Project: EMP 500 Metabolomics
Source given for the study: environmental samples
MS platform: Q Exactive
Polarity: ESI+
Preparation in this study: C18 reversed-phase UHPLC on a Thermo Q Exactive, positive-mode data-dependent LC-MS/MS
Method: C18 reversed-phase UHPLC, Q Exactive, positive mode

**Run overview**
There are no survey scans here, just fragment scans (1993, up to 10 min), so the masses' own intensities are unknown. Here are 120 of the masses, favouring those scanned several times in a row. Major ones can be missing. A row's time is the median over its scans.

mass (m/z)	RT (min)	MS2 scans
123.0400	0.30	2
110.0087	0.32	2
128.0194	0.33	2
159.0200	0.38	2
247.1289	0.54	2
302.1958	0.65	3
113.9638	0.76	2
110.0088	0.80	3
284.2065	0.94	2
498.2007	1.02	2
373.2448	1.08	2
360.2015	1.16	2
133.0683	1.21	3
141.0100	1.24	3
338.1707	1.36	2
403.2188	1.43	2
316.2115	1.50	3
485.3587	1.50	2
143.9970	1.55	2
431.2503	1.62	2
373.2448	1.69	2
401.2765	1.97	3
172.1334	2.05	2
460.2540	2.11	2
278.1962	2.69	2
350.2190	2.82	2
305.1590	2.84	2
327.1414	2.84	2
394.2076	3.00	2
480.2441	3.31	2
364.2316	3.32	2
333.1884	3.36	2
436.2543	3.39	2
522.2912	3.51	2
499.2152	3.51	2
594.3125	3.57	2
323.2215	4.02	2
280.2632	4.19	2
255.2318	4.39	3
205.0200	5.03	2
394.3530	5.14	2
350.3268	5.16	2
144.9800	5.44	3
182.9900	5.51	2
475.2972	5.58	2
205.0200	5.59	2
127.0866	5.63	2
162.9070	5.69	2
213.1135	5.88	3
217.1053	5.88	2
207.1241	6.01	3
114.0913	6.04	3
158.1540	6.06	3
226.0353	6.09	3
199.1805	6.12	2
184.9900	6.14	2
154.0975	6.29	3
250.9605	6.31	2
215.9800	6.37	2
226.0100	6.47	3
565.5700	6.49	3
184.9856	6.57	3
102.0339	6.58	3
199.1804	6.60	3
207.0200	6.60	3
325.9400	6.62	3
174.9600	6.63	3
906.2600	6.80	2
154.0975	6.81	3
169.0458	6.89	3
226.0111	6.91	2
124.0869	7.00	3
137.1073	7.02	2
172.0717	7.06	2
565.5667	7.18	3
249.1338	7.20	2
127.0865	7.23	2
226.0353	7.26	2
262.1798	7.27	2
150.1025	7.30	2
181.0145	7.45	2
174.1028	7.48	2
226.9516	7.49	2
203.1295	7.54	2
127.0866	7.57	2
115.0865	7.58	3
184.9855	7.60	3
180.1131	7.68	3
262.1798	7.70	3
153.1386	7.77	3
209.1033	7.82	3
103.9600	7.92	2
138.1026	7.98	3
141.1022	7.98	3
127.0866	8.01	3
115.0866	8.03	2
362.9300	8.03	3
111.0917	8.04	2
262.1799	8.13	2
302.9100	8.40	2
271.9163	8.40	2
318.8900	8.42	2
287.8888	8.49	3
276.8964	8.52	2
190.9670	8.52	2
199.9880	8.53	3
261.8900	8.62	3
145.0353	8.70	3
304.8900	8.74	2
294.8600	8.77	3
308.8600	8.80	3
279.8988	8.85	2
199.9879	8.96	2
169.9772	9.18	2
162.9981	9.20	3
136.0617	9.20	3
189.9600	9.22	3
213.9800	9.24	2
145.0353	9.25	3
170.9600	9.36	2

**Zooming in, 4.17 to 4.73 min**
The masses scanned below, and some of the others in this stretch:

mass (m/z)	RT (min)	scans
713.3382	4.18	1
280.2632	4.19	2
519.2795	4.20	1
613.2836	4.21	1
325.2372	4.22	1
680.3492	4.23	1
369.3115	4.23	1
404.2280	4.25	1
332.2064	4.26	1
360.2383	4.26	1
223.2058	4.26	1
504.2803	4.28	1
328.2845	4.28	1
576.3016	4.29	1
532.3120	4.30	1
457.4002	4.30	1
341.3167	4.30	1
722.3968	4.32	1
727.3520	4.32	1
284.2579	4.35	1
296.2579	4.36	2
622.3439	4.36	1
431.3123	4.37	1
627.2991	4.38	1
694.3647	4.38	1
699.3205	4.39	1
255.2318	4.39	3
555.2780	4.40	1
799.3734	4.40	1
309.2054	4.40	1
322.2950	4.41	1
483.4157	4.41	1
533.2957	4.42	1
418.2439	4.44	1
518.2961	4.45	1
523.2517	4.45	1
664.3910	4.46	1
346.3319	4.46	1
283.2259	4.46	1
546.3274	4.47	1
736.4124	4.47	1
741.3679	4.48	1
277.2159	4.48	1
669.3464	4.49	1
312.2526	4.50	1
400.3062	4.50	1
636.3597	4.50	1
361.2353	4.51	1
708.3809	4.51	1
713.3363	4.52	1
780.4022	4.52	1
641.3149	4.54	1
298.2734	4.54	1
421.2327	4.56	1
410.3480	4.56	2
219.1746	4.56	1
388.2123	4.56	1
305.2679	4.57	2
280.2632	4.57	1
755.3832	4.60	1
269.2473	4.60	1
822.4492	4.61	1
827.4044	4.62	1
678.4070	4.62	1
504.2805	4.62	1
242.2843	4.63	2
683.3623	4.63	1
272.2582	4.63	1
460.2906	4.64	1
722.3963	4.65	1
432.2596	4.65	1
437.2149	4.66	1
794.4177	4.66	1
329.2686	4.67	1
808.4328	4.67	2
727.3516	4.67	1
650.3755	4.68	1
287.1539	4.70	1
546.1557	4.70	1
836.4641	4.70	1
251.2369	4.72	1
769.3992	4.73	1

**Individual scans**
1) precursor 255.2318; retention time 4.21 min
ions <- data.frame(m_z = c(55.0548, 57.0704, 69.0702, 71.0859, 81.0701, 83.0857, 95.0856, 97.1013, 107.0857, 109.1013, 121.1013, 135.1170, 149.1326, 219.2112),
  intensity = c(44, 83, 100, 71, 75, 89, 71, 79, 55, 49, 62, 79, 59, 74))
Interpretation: [M+H-H2O]+ of 16-hydroxypalmitic acid (C16H32O3); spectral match. O=C(O)CCCCCCCCCCCCCCCO Branching and double-bond position are not determined by this spectrum. Belongs to Fatty Acyls.
Assigned peaks:
219.2112 = C16H27+ loss of 2 H2O
135.1170 = C10H15+
121.1013 = C9H13+
109.1013 = C8H13+
107.0857 = C8H11+
97.1013 = C7H13+
95.0856 = C7H11+
83.0857 = C6H11+
81.0701 = C6H9+
71.0859 = C5H11+
69.0702 = C5H9+
57.0704 = C4H9+
55.0548 = C4H7+

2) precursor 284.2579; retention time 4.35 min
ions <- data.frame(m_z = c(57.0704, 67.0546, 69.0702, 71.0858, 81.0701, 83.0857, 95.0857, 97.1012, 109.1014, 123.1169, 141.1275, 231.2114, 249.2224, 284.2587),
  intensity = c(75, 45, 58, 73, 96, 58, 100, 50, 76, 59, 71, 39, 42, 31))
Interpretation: The ion is C17H34NO2+. Estimated probability 0.99.
Assigned peaks:
284.2587 = precursor
249.2224 = C17H29O+ loss of H2O + NH3
231.2114 = C17H27+ loss of 2 H2O + NH3
141.1275 = C9H17O+
123.1169 = C9H15+
109.1014 = C8H13+
97.1012 = C7H13+
95.0857 = C7H11+
83.0857 = C6H11+
81.0701 = C6H9+
71.0858 = C5H11+
69.0702 = C5H9+
67.0546 = C5H7+
57.0704 = C4H9+

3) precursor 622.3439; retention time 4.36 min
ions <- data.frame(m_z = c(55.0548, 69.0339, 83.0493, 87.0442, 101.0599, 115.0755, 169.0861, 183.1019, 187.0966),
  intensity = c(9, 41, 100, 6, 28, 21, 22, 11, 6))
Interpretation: C29H52NO13+; most likely C29H48O13 as [M+NH4]+. No structure assigned. Estimated probability 0.96. Likely class: Carboxylic acids and derivatives.
Assigned peaks:
187.0966 = C9H15O4+
183.1019 = C10H15O3+
169.0861 = C9H13O3+
115.0755 = C6H11O2+
101.0599 = C5H9O2+
87.0442 = C4H7O2+
83.0493 = C5H7O+
69.0339 = C4H5O+
55.0548 = C4H7+

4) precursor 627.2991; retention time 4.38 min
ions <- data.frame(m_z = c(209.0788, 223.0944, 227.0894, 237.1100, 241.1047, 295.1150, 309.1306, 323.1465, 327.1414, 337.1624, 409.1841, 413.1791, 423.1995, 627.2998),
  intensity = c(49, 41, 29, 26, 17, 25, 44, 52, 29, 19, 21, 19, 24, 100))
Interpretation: Appears at about the same time as scan 3, and the two masses fit one molecule, C29H48O13, as [M+NH4]+ there and [M+Na]+ here. The ion is then C29H48NaO13+.
Assigned peaks:
627.2998 = precursor
423.1995 = C20H32NaO8+
337.1624 = C16H26NaO6+
327.1414 = C14H24NaO7+
323.1465 = C15H24NaO6+
309.1306 = C14H22NaO6+
295.1150 = C13H20NaO6+
241.1047 = C10H18NaO5+
237.1100 = C11H18NaO4+
227.0894 = C9H16NaO5+
223.0944 = C10H16NaO4+
209.0788 = C9H14NaO4+

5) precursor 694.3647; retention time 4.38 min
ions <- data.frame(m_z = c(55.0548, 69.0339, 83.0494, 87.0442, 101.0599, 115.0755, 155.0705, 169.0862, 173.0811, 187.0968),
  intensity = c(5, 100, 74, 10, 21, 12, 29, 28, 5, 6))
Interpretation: C32H56NO15+; most likely C32H52O15 as [M+NH4]+. No structure assigned. Estimated probability 0.98. Likely class: Carboxylic acids and derivatives.
Assigned peaks:
187.0968 = C9H15O4+
173.0811 = C8H13O4+
169.0862 = C9H13O3+
155.0705 = C8H11O3+
115.0755 = C6H11O2+
101.0599 = C5H9O2+
87.0442 = C4H7O2+
83.0494 = C5H7O+
69.0339 = C4H5O+
55.0548 = C4H7+

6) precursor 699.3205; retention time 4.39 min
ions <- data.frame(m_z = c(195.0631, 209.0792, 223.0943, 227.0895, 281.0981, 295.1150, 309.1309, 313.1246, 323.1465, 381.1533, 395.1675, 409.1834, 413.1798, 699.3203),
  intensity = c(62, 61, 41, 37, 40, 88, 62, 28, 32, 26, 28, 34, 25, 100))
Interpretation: Appears at about the same time as scan 5, and the two masses fit one molecule, C32H52O15, as [M+NH4]+ there and [M+Na]+ here. So this ion is probably C32H52NaO15+.
Assigned peaks:
699.3203 = precursor
409.1834 = C19H30NaO8+
395.1675 = C18H28NaO8+
323.1465 = C15H24NaO6+
313.1246 = C13H22NaO7+
309.1309 = C14H22NaO6+
295.1150 = C13H20NaO6+
281.0981 = C21H13O+
227.0895 = C9H16NaO5+
223.0943 = C10H16NaO4+
209.0792 = C9H14NaO4+
195.0631 = C8H12NaO4+

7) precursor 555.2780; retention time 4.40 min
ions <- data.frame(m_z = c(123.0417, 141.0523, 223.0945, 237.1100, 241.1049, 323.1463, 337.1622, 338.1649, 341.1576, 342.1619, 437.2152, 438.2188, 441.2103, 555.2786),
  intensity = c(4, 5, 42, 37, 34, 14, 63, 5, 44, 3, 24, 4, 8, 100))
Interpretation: C26H44NaO11+; most likely C26H44O11 as [M+Na]+. No structure assigned. Estimated probability 0.99.
Assigned peaks:
555.2786 = precursor
341.1576 = C15H26NaO7+
337.1622 = C16H26NaO6+
323.1463 = C15H24NaO6+
241.1049 = C10H18NaO5+
237.1100 = C11H18NaO4+
223.0945 = C10H16NaO4+
141.0523 = C5H10NaO3+
123.0417 = C5H8NaO2+

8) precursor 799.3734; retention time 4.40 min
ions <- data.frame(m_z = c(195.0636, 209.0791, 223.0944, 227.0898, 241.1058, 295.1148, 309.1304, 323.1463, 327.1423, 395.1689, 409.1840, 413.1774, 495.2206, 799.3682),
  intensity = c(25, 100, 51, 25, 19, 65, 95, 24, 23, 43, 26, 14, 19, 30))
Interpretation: C37H60NaO17+; most likely C37H60O17 as [M+Na]+. No structure assigned. Estimated probability 0.87. Likely class: Carboxylic acids and derivatives. This ion alone may not settle the call.
Assigned peaks:
799.3682 = precursor
327.1423 = C14H24NaO7+
323.1463 = C15H24NaO6+
309.1304 = C14H22NaO6+
295.1148 = C13H20NaO6+
241.1058 = C10H18NaO5+
227.0898 = C9H16NaO5+
223.0944 = C10H16NaO4+
209.0791 = C9H14NaO4+
195.0636 = C8H12NaO4+

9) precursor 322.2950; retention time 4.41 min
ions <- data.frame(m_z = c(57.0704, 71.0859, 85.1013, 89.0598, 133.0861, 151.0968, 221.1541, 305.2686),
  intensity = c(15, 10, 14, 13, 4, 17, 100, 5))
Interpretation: The ion is C17H40NO4+. Some main peaks are unassigned, so the spectrum may be mixed.

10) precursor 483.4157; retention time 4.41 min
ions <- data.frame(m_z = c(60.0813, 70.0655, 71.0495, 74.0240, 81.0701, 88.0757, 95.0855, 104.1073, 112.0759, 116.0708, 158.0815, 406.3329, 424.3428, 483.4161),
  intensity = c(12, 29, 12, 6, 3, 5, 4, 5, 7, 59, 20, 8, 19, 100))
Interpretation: Precursor loses C3H9N to 424.3428. Tentative formulas, best first: C28H55N2O4+ 0.76. The first would be C28H54N2O4 as [M+H]+. Assuming C28H55N2O4+: peaks explained: 424.3428 C25H46NO4+, 406.3329 C25H44NO3+, 158.0815 C7H12NO3+, 116.0708 C5H10NO2+, 112.0759 C6H10NO+, 104.1073 C5H14NO+, 95.0855 C7H11+, 88.0757 C4H10NO+, 81.0701 C6H9+, 74.0240 C2H4NO2+, 71.0495 C4H7O+, 70.0655 C4H8N+, 60.0813 C3H10N+. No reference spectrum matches.

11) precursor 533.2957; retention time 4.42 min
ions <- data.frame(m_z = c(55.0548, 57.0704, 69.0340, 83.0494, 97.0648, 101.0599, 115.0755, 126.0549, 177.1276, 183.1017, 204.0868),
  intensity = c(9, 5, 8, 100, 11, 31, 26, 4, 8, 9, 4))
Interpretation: Elutes with scan 7, and together they fit one molecule, C26H44O11, as [M+Na]+ there and [M+H]+ here. That would make the ion C26H45O11+.
Assigned peaks:
183.1017 = C10H15O3+
177.1276 = C12H17O+
115.0755 = C6H11O2+
101.0599 = C5H9O2+
97.0648 = C6H9O+
83.0494 = C5H7O+
69.0340 = C4H5O+
57.0704 = C4H9+
55.0548 = C4H7+

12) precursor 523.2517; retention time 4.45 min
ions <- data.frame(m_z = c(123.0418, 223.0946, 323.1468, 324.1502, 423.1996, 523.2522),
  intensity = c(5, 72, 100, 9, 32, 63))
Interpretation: C25H40NaO10+; most likely C25H40O10 as [M+Na]+. No structure assigned. Estimated probability 0.97.
Candidates for C25H40O10 [M+Na]+, with the chance of each:
0.13 CCC1CC(=O)OC(CC)CC(=O)OC(CC)CC(=O)OC(CC)CC(=O)OC(CC)CC(=O)O1
0.05 CC1OC(=O)C(C)C(C)OC(=O)C(C)C(C)OC(=O)C(C)C(C)OC(=O)C(C)C(C)OC(=O)C1C (in silico)
0.03 CCCC1OC(=O)C(CCC)OC(=O)C(CCC)OC(=O)C(CCC)OC(=O)C(CCC)OC1=O (in silico)
0.79 none of these
Assigned peaks:
523.2522 = precursor
323.1468 = C15H24NaO6+
223.0946 = C10H16NaO4+
123.0418 = C5H8NaO2+

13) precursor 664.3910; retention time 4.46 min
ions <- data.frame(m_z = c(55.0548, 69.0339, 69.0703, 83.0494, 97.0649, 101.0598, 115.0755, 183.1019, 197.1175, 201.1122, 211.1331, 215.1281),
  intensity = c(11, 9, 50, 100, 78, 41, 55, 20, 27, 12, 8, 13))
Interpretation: C32H58NO13+; most likely C32H54O13 as [M+NH4]+. No structure assigned. Estimated probability 0.93.
Assigned peaks:
215.1281 = C11H19O4+
211.1331 = C12H19O3+
201.1122 = C10H17O4+
197.1175 = C11H17O3+
183.1019 = C10H15O3+
115.0755 = C6H11O2+
101.0598 = C5H9O2+
97.0649 = C6H9O+
83.0494 = C5H7O+
69.0703 = C5H9+
69.0339 = C4H5O+
55.0548 = C4H7+

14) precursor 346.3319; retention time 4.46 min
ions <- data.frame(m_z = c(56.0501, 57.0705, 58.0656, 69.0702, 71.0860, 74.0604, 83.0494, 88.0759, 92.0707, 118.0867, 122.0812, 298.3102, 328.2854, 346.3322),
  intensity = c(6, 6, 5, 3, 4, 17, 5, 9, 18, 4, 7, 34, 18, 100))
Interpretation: The ion is C20H44NO3+. Estimated probability 0.97. Likely class: Organonitrogen compounds.
Candidates, with the chance of each:
0.07 N,N-bis(2-hydroxyethyl)hexadecan-1-amine oxide, CCCCCCCCCCCCCCCC[N+]([O-])(CCO)CCO as [M+H]+
0.03 CCCCCCCCCCCCCCCC[N+](CO)(CO)CCO as [M]+ (in silico)
0.90 none of these
Assigned peaks:
346.3322 = precursor
298.3102 = C19H40NO+ loss of CH4O2
122.0812 = C4H12NO3+
118.0867 = C5H12NO2+
92.0707 = C3H10NO2+
88.0759 = C4H10NO+
83.0494 = C5H7O+
74.0604 = C3H8NO+
71.0860 = C5H11+
69.0702 = C5H9+
58.0656 = C3H8N+
57.0705 = C4H9+
56.0501 = C3H6N+

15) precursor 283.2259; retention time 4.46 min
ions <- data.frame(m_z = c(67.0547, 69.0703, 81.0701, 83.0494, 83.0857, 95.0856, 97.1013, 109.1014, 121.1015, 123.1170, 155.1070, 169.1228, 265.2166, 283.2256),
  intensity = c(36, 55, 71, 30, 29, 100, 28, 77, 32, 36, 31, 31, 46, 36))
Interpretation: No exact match. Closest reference: FA 16:1 ([M+H]+ 255.2319), shifted by +27.9949 (+CO). So [M+H]+ of C17H30O3. The scaffold is a hypothesis.
Assigned peaks:
283.2256 = precursor
265.2166 = C17H29O2+ loss of H2O
169.1228 = C10H17O2+
155.1070 = C9H15O2+
123.1170 = C9H15+
121.1015 = C9H13+
109.1014 = C8H13+
97.1013 = C7H13+
95.0856 = C7H11+
83.0857 = C6H11+
83.0494 = C5H7O+
81.0701 = C6H9+
69.0703 = C5H9+
67.0547 = C5H7+

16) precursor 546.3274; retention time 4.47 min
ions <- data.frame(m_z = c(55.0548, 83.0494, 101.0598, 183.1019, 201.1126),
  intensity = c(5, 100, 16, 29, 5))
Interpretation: Ion formula probably C27H48NO10+. This ion alone may not settle the call. Estimated probability 0.57.
Assigned peaks:
201.1126 = C10H17O4+
183.1019 = C10H15O3+
101.0598 = C5H9O2+
83.0494 = C5H7O+
55.0548 = C4H7+

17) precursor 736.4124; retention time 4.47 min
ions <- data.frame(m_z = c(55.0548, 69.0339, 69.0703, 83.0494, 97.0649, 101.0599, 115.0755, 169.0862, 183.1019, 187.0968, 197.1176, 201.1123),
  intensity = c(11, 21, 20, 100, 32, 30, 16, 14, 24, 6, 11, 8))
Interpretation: Ion formula probably C35H62NO15+. Estimated probability 0.66.
Assigned peaks:
201.1123 = C10H17O4+
197.1176 = C11H17O3+
187.0968 = C9H15O4+
183.1019 = C10H15O3+
169.0862 = C9H13O3+
115.0755 = C6H11O2+
101.0599 = C5H9O2+
97.0649 = C6H9O+
83.0494 = C5H7O+
69.0703 = C5H9+
69.0339 = C4H5O+
55.0548 = C4H7+

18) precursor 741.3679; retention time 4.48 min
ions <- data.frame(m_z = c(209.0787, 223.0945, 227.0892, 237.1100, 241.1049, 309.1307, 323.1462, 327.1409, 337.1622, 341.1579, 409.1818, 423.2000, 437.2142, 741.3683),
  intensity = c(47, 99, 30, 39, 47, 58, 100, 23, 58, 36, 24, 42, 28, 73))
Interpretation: C35H58NaO15+; most likely C35H58O15 as [M+Na]+. No structure assigned. A better scan would help confirm this. Estimated probability 0.74.
Assigned peaks:
741.3683 = precursor
437.2142 = C21H34NaO8+
409.1818 = C19H30NaO8+
341.1579 = C15H26NaO7+
337.1622 = C16H26NaO6+
327.1409 = C14H24NaO7+
323.1462 = C15H24NaO6+
309.1307 = C14H22NaO6+
241.1049 = C10H18NaO5+
237.1100 = C11H18NaO4+
227.0892 = C9H16NaO5+
223.0945 = C10H16NaO4+
209.0787 = C9H14NaO4+

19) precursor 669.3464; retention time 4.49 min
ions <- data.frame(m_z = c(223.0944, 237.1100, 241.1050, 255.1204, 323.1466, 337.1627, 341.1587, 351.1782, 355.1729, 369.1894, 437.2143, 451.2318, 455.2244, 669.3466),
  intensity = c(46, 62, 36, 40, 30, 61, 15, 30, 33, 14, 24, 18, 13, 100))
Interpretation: Elutes with scan 13, and together they fit one molecule, C32H54O13, as [M+NH4]+ there and [M+Na]+ here. So this ion is probably C32H54NaO13+.
Assigned peaks:
669.3466 = precursor
455.2244 = C21H36NaO9+
437.2143 = C21H34NaO8+
355.1729 = C16H28NaO7+
351.1782 = C17H28NaO6+
337.1627 = C16H26NaO6+
323.1466 = C15H24NaO6+
255.1204 = C11H20NaO5+
241.1050 = C10H18NaO5+
237.1100 = C11H18NaO4+
223.0944 = C10H16NaO4+

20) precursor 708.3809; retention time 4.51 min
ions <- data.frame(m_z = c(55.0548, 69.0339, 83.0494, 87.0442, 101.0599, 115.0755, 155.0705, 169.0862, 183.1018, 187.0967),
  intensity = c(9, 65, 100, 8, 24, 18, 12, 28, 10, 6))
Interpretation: C33H58NO15+; most likely C33H54O15 as [M+NH4]+. No structure assigned. Estimated probability 0.98. Likely class: Carboxylic acids and derivatives.
Assigned peaks:
187.0967 = C9H15O4+
183.1018 = C10H15O3+
169.0862 = C9H13O3+
155.0705 = C8H11O3+
115.0755 = C6H11O2+
101.0599 = C5H9O2+
87.0442 = C4H7O2+
83.0494 = C5H7O+
69.0339 = C4H5O+
55.0548 = C4H7+

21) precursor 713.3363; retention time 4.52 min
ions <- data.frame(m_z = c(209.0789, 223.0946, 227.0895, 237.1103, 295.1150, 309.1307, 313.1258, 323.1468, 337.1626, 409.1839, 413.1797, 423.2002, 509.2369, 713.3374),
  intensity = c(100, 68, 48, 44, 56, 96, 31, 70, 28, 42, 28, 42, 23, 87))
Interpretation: Comes out with scan 20, and the two masses fit one molecule, C33H54O15, as [M+NH4]+ there and [M+Na]+ here. That would make the ion C33H54NaO15+.
Assigned peaks:
713.3374 = precursor
409.1839 = C19H30NaO8+
337.1626 = C16H26NaO6+
323.1468 = C15H24NaO6+
313.1258 = C13H22NaO7+
309.1307 = C14H22NaO6+
295.1150 = C13H20NaO6+
237.1103 = C11H18NaO4+
227.0895 = C9H16NaO5+
223.0946 = C10H16NaO4+
209.0789 = C9H14NaO4+

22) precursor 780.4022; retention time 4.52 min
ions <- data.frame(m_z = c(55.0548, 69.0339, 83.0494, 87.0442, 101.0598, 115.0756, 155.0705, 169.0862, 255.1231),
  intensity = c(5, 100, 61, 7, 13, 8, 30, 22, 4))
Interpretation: C36H62NO17+; most likely C36H58O17 as [M+NH4]+. No structure assigned. Estimated probability 0.94. Likely class: Carboxylic acids and derivatives.
Assigned peaks:
255.1231 = C13H19O5+
169.0862 = C9H13O3+
155.0705 = C8H11O3+
115.0756 = C6H11O2+
101.0598 = C5H9O2+
87.0442 = C4H7O2+
83.0494 = C5H7O+
69.0339 = C4H5O+
55.0548 = C4H7+

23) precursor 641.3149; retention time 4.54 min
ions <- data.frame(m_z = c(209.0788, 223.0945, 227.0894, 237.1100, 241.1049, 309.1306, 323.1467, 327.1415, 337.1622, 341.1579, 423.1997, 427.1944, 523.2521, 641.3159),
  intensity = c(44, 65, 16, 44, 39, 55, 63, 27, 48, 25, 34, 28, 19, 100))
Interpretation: C30H50NaO13+; most likely C30H50O13 as [M+Na]+. No structure assigned. Estimated probability 0.95. Likely class: Carboxylic acids and derivatives.
Assigned peaks:
641.3159 = precursor
427.1944 = C19H32NaO9+
341.1579 = C15H26NaO7+
337.1622 = C16H26NaO6+
327.1415 = C14H24NaO7+
323.1467 = C15H24NaO6+
309.1306 = C14H22NaO6+
241.1049 = C10H18NaO5+
237.1100 = C11H18NaO4+
227.0894 = C9H16NaO5+
223.0945 = C10H16NaO4+
209.0788 = C9H14NaO4+

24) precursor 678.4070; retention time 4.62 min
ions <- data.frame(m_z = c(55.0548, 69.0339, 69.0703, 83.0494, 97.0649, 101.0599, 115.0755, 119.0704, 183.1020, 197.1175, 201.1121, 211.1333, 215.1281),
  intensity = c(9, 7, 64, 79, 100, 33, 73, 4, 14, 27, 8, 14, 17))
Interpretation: C33H60NO13+; most likely C33H56O13 as [M+NH4]+. No structure assigned. Estimated probability 0.95.
Assigned peaks:
215.1281 = C11H19O4+
211.1333 = C12H19O3+
201.1121 = C10H17O4+
197.1175 = C11H17O3+
183.1020 = C10H15O3+
119.0704 = C5H11O3+
115.0755 = C6H11O2+
101.0599 = C5H9O2+
97.0649 = C6H9O+
83.0494 = C5H7O+
69.0703 = C5H9+
69.0339 = C4H5O+
55.0548 = C4H7+

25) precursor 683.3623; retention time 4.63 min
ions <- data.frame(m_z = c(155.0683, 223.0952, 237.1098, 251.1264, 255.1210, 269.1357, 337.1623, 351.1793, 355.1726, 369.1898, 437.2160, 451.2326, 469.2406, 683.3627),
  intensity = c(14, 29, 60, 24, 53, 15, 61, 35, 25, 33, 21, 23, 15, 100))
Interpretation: Appears at about the same time as scan 24, and the two masses fit one molecule, C33H56O13, as [M+NH4]+ there and [M+Na]+ here. The ion is then C33H56NaO13+.
Assigned peaks:
683.3627 = precursor
469.2406 = C22H38NaO9+
355.1726 = C16H28NaO7+
337.1623 = C16H26NaO6+
269.1357 = C12H22NaO5+
255.1210 = C11H20NaO5+
251.1264 = C12H20NaO4+
237.1098 = C11H18NaO4+
223.0952 = C10H16NaO4+
155.0683 = C6H12NaO3+

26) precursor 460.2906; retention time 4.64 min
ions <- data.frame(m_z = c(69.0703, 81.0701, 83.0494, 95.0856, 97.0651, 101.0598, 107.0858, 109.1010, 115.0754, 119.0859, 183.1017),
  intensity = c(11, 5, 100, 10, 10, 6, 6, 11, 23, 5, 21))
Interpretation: C23H42NO8+; most likely C23H38O8 as [M+NH4]+. No structure assigned. Estimated probability 0.90.
Assigned peaks:
183.1017 = C10H15O3+
119.0859 = C9H11+
115.0754 = C6H11O2+
109.1010 = C8H13+
107.0858 = C8H11+
101.0598 = C5H9O2+
97.0651 = C6H9O+
95.0856 = C7H11+
83.0494 = C5H7O+
81.0701 = C6H9+
69.0703 = C5H9+

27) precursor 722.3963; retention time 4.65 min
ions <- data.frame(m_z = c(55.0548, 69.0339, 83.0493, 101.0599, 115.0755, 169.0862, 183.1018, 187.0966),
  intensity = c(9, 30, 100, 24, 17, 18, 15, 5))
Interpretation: C34H60NO15+; most likely C34H56O15 as [M+NH4]+. No structure assigned. Estimated probability 0.93. Likely class: Carboxylic acids and derivatives.
Assigned peaks:
187.0966 = C9H15O4+
183.1018 = C10H15O3+
169.0862 = C9H13O3+
115.0755 = C6H11O2+
101.0599 = C5H9O2+
83.0493 = C5H7O+
69.0339 = C4H5O+
55.0548 = C4H7+

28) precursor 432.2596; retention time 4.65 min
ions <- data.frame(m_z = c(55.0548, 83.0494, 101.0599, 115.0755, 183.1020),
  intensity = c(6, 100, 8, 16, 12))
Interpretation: C21H38NO8+; most likely C21H34O8 as [M+NH4]+. No structure assigned. Estimated probability 0.96.
Assigned peaks:
183.1020 = C10H15O3+
115.0755 = C6H11O2+
101.0599 = C5H9O2+
83.0494 = C5H7O+
55.0548 = C4H7+

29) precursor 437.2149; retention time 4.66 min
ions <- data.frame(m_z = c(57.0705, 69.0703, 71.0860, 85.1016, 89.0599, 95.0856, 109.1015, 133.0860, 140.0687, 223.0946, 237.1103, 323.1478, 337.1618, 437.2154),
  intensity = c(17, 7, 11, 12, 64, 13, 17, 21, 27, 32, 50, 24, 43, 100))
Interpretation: Elutes with scan 28, and the two masses fit one molecule, C21H34O8, as [M+NH4]+ there and [M+Na]+ here. So this ion is probably C21H34NaO8+.
Candidates for C21H34O8 [M+Na]+, with the chance of each:
0.20 CC(C)CC1OC(=O)C(C(C)C)OC(=O)C(C(C)C)OC(=O)C(C(C)C)OC1=O (in silico)
0.80 none of these
Assigned peaks:
437.2154 = precursor
337.1618 = C16H26NaO6+
237.1103 = C11H18NaO4+
223.0946 = C10H16NaO4+
133.0860 = C6H13O3+
109.1015 = C8H13+
95.0856 = C7H11+
89.0599 = C4H9O2+
85.1016 = C6H13+
71.0860 = C5H11+
69.0703 = C5H9+
57.0705 = C4H9+

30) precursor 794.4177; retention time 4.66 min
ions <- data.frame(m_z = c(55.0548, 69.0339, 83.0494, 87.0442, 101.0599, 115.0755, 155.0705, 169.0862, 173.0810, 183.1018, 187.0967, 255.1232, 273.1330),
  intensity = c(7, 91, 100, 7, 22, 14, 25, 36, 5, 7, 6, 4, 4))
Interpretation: C37H64NO17+; most likely C37H60O17 as [M+NH4]+. No structure assigned. Estimated probability 0.96. Likely class: Carboxylic acids and derivatives.
Assigned peaks:
273.1330 = C13H21O6+
255.1232 = C13H19O5+
187.0967 = C9H15O4+
183.1018 = C10H15O3+
173.0810 = C8H13O4+
169.0862 = C9H13O3+
155.0705 = C8H11O3+
115.0755 = C6H11O2+
101.0599 = C5H9O2+
87.0442 = C4H7O2+
83.0494 = C5H7O+
69.0339 = C4H5O+
55.0548 = C4H7+

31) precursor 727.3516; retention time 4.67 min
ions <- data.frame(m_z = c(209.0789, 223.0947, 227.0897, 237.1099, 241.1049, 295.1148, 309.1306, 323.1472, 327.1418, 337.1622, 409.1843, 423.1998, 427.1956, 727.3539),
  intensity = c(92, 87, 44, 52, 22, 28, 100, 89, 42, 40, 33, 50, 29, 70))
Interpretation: Elutes with scan 27, and the two masses fit one molecule, C34H56O15, as [M+NH4]+ there and [M+Na]+ here. So this ion is probably C34H56NaO15+.
Assigned peaks:
727.3539 = precursor
337.1622 = C16H26NaO6+
327.1418 = C14H24NaO7+
323.1472 = C15H24NaO6+
309.1306 = C14H22NaO6+
295.1148 = C13H20NaO6+
241.1049 = C10H18NaO5+
237.1099 = C11H18NaO4+
227.0897 = C9H16NaO5+
223.0947 = C10H16NaO4+
209.0789 = C9H14NaO4+

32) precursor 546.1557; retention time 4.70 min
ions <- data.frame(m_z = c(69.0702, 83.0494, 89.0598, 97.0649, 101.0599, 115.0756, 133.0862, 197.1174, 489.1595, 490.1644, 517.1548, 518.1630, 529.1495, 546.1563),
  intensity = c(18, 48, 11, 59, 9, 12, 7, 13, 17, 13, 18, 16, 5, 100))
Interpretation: Precursor loses CO to 518.1630. Tentative formulas, best first: C33H24NO7+ 0.81. Assuming C33H24NO7+: assigned product ions: 518.1630 C32H24NO6+, 490.1644 C31H24NO5+, 101.0599 C5H9O2+, 97.0649 C6H9O+, 83.0494 C5H7O+, 69.0702 C5H9+. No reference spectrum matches.

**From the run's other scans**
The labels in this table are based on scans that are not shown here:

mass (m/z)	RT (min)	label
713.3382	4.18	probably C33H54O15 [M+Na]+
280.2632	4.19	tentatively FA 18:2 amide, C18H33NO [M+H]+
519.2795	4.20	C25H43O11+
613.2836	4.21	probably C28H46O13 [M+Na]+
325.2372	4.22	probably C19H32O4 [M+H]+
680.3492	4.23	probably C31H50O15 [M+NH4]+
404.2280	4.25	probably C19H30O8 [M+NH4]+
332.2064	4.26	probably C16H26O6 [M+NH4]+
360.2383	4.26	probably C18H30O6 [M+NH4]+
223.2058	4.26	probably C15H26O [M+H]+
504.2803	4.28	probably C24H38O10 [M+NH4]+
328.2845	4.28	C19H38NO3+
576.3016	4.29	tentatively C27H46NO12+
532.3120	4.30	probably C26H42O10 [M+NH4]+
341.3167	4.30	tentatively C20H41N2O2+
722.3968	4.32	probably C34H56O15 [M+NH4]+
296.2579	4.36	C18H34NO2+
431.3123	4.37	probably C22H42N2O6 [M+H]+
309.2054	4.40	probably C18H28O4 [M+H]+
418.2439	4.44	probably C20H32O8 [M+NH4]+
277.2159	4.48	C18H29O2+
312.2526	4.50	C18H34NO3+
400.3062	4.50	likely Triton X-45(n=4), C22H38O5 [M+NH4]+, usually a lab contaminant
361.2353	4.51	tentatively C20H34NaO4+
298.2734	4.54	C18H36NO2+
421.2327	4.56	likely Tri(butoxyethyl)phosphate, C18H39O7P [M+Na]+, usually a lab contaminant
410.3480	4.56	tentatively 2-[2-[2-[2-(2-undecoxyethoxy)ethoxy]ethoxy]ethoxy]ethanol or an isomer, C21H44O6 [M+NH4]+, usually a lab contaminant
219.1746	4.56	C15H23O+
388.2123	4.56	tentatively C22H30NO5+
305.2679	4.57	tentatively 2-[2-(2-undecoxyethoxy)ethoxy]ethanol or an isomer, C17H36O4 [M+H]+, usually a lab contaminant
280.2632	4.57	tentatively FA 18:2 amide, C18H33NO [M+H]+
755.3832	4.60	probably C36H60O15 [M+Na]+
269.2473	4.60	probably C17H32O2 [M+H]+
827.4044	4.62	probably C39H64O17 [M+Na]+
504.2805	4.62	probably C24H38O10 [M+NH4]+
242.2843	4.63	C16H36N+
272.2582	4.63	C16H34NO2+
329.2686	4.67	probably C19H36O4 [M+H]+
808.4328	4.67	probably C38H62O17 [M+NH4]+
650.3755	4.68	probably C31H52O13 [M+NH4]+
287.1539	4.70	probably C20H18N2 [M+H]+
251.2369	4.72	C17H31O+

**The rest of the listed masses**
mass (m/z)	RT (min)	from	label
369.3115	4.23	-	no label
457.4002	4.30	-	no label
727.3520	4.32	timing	probably [M+Na]+ of the molecule that gives 722.3968 (C34H56O15)
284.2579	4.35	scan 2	C17H34NO2+
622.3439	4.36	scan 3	probably C29H48O13 [M+NH4]+
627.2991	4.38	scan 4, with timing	probably [M+Na]+ of the molecule that gives 622.3439 (C29H48O13)
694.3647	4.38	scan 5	probably C32H52O15 [M+NH4]+
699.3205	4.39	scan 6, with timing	probably [M+Na]+ of the molecule that gives 694.3647 (C32H52O15)
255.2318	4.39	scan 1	putatively 16-hydroxypalmitic acid or an isomer, C16H32O3 [M+H-H2O]+
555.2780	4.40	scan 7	probably C26H44O11 [M+Na]+
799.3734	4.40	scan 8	probably C37H60O17 [M+Na]+
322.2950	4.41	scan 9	probably C17H40NO4+ (the spectrum may be mixed)
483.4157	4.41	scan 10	no label
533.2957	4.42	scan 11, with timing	probably [M+H]+ of the molecule that gives 555.2780 (C26H44O11)
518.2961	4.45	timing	probably [M+NH4]+ of the molecule that gives 523.2517 (C25H40O10)
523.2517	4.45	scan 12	probably C25H40O10 [M+Na]+
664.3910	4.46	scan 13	probably C32H54O13 [M+NH4]+
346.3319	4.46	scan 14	C20H44NO3+
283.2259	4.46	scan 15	probably C17H30O3 [M+H]+
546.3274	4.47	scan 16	tentatively C27H48NO10+
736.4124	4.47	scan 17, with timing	probably [M+NH4]+ of the molecule that gives 741.3679 (C35H58O15)
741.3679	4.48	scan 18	probably C35H58O15 [M+Na]+
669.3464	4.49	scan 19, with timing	probably [M+Na]+ of the molecule that gives 664.3910 (C32H54O13)
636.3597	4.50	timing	probably [M+NH4]+ of the molecule that gives 641.3149 (C30H50O13)
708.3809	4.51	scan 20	probably C33H54O15 [M+NH4]+
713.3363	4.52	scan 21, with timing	probably [M+Na]+ of the molecule that gives 708.3809 (C33H54O15)
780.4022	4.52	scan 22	probably C36H58O17 [M+NH4]+
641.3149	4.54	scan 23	probably C30H50O13 [M+Na]+
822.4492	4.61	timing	probably [M+NH4]+ of the molecule that gives 827.4044 (C39H64O17)
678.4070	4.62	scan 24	probably C33H56O13 [M+NH4]+
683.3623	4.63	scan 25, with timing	probably [M+Na]+ of the molecule that gives 678.4070 (C33H56O13)
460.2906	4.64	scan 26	probably C23H38O8 [M+NH4]+
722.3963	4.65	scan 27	probably C34H56O15 [M+NH4]+
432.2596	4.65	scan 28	probably C21H34O8 [M+NH4]+
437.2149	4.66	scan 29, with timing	probably [M+Na]+ of the molecule that gives 432.2596 (C21H34O8)
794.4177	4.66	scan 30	probably C37H60O17 [M+NH4]+
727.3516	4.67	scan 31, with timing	probably [M+Na]+ of the molecule that gives 722.3963 (C34H56O15)
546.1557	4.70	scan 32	no label
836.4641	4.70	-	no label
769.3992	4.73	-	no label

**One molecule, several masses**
- At 4.32 min, 2 masses probably come from one molecule, C34H56O15: 722.3968 [M+NH4]+ and 727.3520 [M+Na]+.
- At 4.36 min, 2 masses probably come from one molecule, C29H48O13: 622.3439 [M+NH4]+ and 627.2991 [M+Na]+.
- At 4.38 min, 2 masses probably come from one molecule, C32H52O15: 694.3647 [M+NH4]+ and 699.3205 [M+Na]+.
- At 4.40 min, 2 masses probably come from one molecule, C26H44O11: 555.2780 [M+Na]+ and 533.2957 [M+H]+.
- At 4.45 min, 2 masses probably come from one molecule, C25H40O10: 523.2517 [M+Na]+ and 518.2961 [M+NH4]+.
- At 4.46 min, 2 masses probably come from one molecule, C32H54O13: 664.3910 [M+NH4]+ and 669.3464 [M+Na]+.
- At 4.48 min, 2 masses probably come from one molecule, C35H58O15: 741.3679 [M+Na]+ and 736.4124 [M+NH4]+.
- At 4.51 min, 2 masses probably come from one molecule, C33H54O15: 708.3809 [M+NH4]+ and 713.3363 [M+Na]+.
- At 4.54 min, 2 masses probably come from one molecule, C30H50O13: 641.3149 [M+Na]+ and 636.3597 [M+NH4]+.
- At 4.62 min, 2 masses probably come from one molecule, C39H64O17: 827.4044 [M+Na]+ and 822.4492 [M+NH4]+.
- At 4.62 min, 2 masses probably come from one molecule, C33H56O13: 678.4070 [M+NH4]+ and 683.3623 [M+Na]+.
- At 4.65 min, 2 masses probably come from one molecule, C34H56O15: 722.3963 [M+NH4]+ and 727.3516 [M+Na]+.
- At 4.65 min, 2 masses probably come from one molecule, C21H34O8: 432.2596 [M+NH4]+ and 437.2149 [M+Na]+.